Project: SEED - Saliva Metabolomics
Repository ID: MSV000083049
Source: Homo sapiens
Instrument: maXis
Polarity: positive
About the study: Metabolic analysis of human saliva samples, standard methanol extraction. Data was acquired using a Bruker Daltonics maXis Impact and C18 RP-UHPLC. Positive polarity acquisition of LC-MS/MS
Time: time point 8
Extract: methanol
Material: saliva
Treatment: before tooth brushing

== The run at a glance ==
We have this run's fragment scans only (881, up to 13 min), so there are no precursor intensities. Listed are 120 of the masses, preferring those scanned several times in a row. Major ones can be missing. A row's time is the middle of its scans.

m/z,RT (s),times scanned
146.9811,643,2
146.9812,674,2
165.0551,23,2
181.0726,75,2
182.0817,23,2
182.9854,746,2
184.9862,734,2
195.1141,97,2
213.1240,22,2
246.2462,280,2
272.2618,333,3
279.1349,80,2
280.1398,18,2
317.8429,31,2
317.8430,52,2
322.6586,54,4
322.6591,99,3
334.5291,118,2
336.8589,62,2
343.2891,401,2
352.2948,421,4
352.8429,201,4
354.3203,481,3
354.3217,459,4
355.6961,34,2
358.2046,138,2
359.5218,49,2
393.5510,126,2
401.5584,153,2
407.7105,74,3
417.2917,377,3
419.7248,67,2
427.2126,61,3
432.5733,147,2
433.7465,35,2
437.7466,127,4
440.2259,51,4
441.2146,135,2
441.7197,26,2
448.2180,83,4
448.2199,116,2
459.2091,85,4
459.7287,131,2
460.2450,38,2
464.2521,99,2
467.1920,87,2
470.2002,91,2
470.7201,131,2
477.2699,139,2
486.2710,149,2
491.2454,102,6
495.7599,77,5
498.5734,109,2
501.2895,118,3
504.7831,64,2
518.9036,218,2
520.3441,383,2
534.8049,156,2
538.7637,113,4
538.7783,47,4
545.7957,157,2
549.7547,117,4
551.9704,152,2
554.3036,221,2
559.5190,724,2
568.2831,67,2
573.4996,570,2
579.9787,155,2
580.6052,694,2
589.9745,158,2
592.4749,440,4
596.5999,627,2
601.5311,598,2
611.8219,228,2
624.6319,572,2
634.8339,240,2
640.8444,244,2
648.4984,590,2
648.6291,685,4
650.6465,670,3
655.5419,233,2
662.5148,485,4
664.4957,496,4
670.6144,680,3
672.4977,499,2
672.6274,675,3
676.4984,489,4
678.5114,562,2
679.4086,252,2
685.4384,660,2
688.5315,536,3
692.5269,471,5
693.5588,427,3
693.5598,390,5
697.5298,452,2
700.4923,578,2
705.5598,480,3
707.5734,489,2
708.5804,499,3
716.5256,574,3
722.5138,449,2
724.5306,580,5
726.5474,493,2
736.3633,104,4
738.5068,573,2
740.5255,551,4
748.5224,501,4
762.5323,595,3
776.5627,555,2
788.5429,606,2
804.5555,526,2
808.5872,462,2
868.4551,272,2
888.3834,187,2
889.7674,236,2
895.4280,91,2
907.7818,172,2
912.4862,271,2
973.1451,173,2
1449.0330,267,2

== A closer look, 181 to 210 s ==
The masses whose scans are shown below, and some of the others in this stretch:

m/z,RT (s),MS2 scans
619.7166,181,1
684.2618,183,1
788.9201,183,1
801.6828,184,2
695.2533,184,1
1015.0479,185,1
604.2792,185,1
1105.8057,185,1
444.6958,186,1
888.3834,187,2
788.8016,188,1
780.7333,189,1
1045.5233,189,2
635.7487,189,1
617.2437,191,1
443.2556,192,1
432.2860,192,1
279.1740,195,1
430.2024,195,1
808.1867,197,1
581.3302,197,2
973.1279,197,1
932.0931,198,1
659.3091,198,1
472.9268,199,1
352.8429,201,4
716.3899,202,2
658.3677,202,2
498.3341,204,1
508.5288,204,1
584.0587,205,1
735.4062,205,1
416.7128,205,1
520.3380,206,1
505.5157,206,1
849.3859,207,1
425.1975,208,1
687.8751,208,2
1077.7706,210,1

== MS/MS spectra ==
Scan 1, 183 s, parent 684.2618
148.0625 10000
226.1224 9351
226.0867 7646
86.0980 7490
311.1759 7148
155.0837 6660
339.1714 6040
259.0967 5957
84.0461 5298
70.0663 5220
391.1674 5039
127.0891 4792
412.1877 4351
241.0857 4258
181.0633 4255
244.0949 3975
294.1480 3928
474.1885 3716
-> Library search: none. No formula scored well. Low-mass fragments fit 70.0663 C4H8N+. Often a marker: 70.0663 (proline immonium); isomers are possible.

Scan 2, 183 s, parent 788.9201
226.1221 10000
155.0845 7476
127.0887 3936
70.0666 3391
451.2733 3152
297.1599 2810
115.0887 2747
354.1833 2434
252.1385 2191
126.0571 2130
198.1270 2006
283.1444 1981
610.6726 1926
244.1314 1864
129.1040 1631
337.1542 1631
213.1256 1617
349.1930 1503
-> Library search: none. No formula scored well. Low-mass fragments fit 129.1040 C6H13N2O+, 70.0666 C4H8N+. Often a marker: 70.0666 (proline immonium); isomers are possible.

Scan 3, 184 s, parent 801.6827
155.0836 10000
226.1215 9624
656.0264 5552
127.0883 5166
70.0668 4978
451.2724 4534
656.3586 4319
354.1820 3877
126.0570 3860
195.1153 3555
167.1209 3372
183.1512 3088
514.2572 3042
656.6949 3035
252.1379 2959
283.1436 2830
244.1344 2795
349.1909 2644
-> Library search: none. No formula scored well. Low-mass fragments fit 127.0883 C6H11N2O+.

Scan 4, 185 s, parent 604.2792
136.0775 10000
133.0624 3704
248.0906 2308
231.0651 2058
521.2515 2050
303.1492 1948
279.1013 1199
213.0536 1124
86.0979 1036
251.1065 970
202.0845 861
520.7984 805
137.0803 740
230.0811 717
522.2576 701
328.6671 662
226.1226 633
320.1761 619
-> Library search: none. No formula scored well. Low-mass fragments fit 86.0979 C5H12N+.

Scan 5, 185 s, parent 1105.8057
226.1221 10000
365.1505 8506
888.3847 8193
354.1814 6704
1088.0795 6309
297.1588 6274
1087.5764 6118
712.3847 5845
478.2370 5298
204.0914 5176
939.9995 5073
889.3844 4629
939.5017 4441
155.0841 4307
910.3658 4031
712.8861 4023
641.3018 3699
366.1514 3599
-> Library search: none. No formula scored well.

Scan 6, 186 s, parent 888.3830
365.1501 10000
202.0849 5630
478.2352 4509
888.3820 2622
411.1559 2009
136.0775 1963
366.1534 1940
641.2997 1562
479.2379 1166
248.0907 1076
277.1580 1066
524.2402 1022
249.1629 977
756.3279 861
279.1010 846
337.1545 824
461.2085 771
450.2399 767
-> C39H54N9O15+; most likely C39H53N9O15 as [M+H]+. No structure assigned. Estimated probability 0.83.
Peak formulas, by exact mass:
- 888.3820 = C39H54N9O15+ precursor
- 248.0907 = C9H10N7O2+
- 202.0849 = C8H8N7+
- 136.0775 = C8H10NO+
Chance of each structure for C39H53N9O15 [M+H]+:
- CC(C)CC(NC(=O)C(Cc1ccc(O)cc1)NC(=O)C(CC(N)=O)NC(=O)C(N)CO)C(=O)NC(Cc1ccc(O)cc1)C(=O)NC(CC(=O)O)C(=O)NC(CC(N)=O)C(=O)O (in silico): 15%
- something else: 85%

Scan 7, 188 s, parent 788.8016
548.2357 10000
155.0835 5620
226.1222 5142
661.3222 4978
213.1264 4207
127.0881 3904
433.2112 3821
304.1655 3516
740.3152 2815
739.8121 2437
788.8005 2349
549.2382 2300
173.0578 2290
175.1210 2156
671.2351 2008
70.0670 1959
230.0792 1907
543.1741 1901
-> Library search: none. No formula scored well. Low-mass fragments fit 127.0881 C6H11N2O+.

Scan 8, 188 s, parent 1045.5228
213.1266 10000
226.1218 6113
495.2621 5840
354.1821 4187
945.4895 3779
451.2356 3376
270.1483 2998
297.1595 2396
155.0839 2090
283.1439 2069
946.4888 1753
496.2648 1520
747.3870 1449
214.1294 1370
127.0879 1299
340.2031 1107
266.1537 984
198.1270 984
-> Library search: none. No formula scored well. Low-mass fragments fit 127.0879 C6H11N2O+.

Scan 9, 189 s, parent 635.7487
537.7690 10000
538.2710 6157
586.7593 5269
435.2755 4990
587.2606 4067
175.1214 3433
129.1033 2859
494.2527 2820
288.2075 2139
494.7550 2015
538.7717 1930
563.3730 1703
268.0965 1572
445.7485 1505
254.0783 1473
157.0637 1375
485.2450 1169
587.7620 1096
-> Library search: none. No formula scored well. Neutral losses: H3PO4 to 537.7690. Low-mass fragments fit 129.1033 C6H13N2O+.

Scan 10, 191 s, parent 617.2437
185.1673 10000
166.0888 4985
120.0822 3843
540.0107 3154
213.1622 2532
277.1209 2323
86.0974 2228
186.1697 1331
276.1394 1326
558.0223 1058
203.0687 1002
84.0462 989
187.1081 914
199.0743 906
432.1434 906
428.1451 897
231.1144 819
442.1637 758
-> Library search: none. No formula scored well. Low-mass fragments fit 120.0822 C8H10N+, 86.0974 C5H12N+. Often a marker: 120.0822 (phenylalanine immonium), 86.0974 (leucine or isoleucine immonium); isomers are possible.

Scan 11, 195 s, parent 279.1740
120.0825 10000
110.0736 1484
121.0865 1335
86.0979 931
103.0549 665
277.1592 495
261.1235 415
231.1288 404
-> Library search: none. No formula scored well. Low-mass fragments fit 103.0549 C8H7+, 86.0979 C5H12N+.

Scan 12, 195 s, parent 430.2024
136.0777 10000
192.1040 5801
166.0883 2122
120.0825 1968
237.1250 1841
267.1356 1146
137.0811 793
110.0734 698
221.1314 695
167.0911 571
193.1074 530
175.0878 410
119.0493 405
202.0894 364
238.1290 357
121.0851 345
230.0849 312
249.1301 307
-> Best ion formula, uncertain: C22H28N3O6+. This scan alone may not settle the call. Some main peaks are unassigned, so the spectrum may be mixed.

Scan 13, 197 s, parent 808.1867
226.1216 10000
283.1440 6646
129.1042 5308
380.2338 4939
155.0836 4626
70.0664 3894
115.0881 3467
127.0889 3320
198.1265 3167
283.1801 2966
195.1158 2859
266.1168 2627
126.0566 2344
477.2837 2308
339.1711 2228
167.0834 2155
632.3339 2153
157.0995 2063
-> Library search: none. No formula scored well. Low-mass fragments fit 126.0566 C6H8NO2+, 115.0881 C5H11N2O+, 70.0664 C4H8N+. Often a marker: 70.0664 (proline immonium); isomers are possible.

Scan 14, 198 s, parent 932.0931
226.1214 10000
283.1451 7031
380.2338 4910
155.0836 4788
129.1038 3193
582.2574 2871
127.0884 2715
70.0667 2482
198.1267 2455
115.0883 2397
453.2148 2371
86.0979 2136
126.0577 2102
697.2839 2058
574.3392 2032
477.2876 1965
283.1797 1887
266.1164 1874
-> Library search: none. No formula scored well. Low-mass fragments fit 129.1038 C6H13N2O+, 115.0883 C5H11N2O+, 86.0979 C5H12N+. Often a marker: 86.0979 (leucine or isoleucine immonium); isomers are possible.

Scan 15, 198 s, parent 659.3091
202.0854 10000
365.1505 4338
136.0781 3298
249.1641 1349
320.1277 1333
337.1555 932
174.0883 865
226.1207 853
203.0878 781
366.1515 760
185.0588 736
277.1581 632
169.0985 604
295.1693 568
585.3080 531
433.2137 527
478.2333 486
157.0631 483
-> C31H43N6O10+; most likely C31H42N6O10 as [M+H]+. No structure assigned. This scan alone may not settle the call. Estimated probability 0.75.
Peak formulas, by exact mass:
- 585.3080 = C29H41N6O7+
- 433.2137 = C26H29N2O4+
- 365.1505 = C21H21N2O4+
- 337.1555 = C20H21N2O3+
- 249.1641 = C19H21+
- 185.0588 = C8H5N6+
- 174.0883 = C6H12N3O3+
- 169.0985 = C8H13N2O2+

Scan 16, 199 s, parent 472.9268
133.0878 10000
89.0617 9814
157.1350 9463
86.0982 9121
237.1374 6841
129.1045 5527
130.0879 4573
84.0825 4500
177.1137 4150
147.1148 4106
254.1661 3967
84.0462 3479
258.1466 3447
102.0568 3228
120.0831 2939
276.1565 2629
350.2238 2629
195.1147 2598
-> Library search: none. No formula scored well. Low-mass fragments fit 157.1350 C8H17N2O+, 130.0879 C6H12NO2+.

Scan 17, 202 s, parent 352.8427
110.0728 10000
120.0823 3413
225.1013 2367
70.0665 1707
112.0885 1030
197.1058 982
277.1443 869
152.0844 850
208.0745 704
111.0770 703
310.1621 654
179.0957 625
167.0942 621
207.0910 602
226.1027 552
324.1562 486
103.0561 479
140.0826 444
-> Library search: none. No formula scored well. Low-mass fragments fit 120.0823 C8H10N+, 70.0665 C4H8N+. Often a marker: 120.0823 (phenylalanine immonium), 70.0665 (proline immonium); isomers are possible.

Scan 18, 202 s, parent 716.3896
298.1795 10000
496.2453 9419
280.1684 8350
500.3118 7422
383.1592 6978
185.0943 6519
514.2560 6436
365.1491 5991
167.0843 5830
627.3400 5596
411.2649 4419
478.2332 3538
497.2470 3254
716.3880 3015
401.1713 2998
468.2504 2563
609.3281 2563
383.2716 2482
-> C31H54N7O12+; most likely C31H53N7O12 as [M+H]+. No structure assigned. This scan alone may not settle the call. Estimated probability 0.75.
Peak formulas, by exact mass:
- 716.3880 = C31H54N7O12+ precursor
- 627.3400 = C28H47N6O10+
- 609.3281 = C28H45N6O9+
- 514.2560 = C22H36N5O9+
- 496.2453 = C22H34N5O8+
- 468.2504 = C21H34N5O7+
- 401.1713 = C16H25N4O8+
- 383.2716 = C24H35N2O2+
- 185.0943 = C11H11N3+•

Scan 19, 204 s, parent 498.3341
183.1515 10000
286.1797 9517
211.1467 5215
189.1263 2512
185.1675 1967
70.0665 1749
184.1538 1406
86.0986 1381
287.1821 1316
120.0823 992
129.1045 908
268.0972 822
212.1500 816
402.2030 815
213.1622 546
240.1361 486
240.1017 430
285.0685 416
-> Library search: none. No formula scored well. Low-mass fragments fit 120.0823 C8H10N+, 70.0665 C4H8N+. Often a marker: 70.0665 (proline immonium); isomers are possible.

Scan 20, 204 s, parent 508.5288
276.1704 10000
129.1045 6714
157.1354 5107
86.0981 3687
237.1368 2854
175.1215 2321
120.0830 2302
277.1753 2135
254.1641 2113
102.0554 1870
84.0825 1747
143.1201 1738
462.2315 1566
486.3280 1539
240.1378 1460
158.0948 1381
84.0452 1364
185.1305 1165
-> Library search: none. No formula scored well. Low-mass fragments fit 102.0554 C4H8NO2+, 84.0452 C4H6NO+.

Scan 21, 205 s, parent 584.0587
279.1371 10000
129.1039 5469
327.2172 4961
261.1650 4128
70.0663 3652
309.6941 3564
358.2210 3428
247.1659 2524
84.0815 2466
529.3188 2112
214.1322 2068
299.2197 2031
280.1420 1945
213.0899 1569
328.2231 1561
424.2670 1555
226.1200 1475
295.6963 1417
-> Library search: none. No formula scored well. Low-mass fragments fit 129.1039 C6H13N2O+, 84.0815 C5H10N+, 70.0663 C4H8N+. Often a marker: 84.0815 (lysine or pipecolate immonium), 70.0663 (proline immonium); isomers are possible.

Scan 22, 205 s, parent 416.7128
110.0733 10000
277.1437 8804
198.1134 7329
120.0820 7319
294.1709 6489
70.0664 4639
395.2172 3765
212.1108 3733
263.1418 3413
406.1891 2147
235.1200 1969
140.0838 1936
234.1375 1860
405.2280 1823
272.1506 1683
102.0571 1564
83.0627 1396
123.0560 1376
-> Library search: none. No formula scored well. Low-mass fragments fit 120.0820 C8H10N+, 70.0664 C4H8N+. Often a marker: 120.0820 (phenylalanine immonium), 70.0664 (proline immonium); isomers are possible.

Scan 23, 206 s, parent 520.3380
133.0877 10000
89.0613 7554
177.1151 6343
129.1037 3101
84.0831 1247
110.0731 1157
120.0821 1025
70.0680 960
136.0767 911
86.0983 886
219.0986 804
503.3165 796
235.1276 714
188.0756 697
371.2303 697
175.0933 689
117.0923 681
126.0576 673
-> Composition C22H50NO12+; not identified further. Estimated probability 0.98. Class: Organooxygen compounds.
Peak formulas, by exact mass:
- 371.2303 = C16H35O9+
- 177.1151 = C11H15NO+•
- 133.0877 = C6H13O3+
- 117.0923 = C6H13O2+
- 89.0613 = C4H9O2+

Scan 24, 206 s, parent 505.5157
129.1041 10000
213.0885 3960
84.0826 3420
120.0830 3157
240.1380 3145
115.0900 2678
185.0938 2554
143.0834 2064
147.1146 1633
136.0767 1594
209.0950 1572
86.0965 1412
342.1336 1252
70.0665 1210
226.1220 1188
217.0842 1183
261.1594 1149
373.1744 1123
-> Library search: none. No formula scored well. Low-mass fragments fit 86.0965 C5H12N+, 70.0665 C4H8N+.

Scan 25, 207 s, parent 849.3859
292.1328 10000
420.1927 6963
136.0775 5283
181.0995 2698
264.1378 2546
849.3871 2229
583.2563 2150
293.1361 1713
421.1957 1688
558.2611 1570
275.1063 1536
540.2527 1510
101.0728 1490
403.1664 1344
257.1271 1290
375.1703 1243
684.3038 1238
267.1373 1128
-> C41H53N8O12+; most likely C41H52N8O12 as [M+H]+. No structure assigned. This scan alone may not settle the call. Estimated probability 0.76.
Chance of each structure for C41H52N8O12 [M+H]+:
- CC(O)C(NC(=O)C(Cc1ccc(O)cc1)NC(=O)C(CCC(N)=O)NC(=O)C(CCC(N)=O)NC(=O)C(N)Cc1ccc(O)cc1)C(=O)NC(Cc1ccccc1)C(=O)O (in silico): 13%
- something else: 87%

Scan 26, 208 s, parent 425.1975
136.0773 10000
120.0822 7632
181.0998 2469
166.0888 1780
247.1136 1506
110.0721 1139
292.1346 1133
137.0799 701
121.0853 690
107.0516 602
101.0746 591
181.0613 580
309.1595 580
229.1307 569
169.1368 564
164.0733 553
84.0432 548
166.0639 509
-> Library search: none. No formula scored well. Low-mass fragments fit 136.0773 C8H10NO+, 120.0822 C8H10N+. Often a marker: 136.0773 (tyrosine immonium), 120.0822 (phenylalanine immonium); isomers are possible.

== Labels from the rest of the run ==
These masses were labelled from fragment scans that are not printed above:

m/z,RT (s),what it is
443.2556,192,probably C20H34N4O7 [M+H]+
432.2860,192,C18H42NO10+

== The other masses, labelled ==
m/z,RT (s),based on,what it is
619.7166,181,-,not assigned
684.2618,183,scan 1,not assigned
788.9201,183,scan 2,not assigned
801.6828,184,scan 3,not assigned
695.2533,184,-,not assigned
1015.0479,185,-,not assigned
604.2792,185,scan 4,not assigned
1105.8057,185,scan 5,not assigned
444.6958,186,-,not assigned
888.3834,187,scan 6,probably C39H53N9O15 [M+H]+
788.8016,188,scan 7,not assigned
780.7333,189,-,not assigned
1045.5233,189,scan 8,not assigned
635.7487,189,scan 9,not assigned
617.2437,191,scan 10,not assigned
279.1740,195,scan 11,not assigned
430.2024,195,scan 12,tentatively C22H28N3O6+ (the spectrum may be mixed)
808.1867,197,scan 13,not assigned
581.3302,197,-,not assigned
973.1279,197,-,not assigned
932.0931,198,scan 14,not assigned
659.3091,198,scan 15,probably C31H42N6O10 [M+H]+
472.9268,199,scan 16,not assigned
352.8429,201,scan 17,not assigned
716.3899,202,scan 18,probably C31H53N7O12 [M+H]+
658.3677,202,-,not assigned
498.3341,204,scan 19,not assigned
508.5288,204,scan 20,not assigned
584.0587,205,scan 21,not assigned
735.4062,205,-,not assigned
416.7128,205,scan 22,not assigned
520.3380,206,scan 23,C22H50NO12+
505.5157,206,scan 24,not assigned
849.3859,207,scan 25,probably C41H52N8O12 [M+H]+
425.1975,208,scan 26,not assigned
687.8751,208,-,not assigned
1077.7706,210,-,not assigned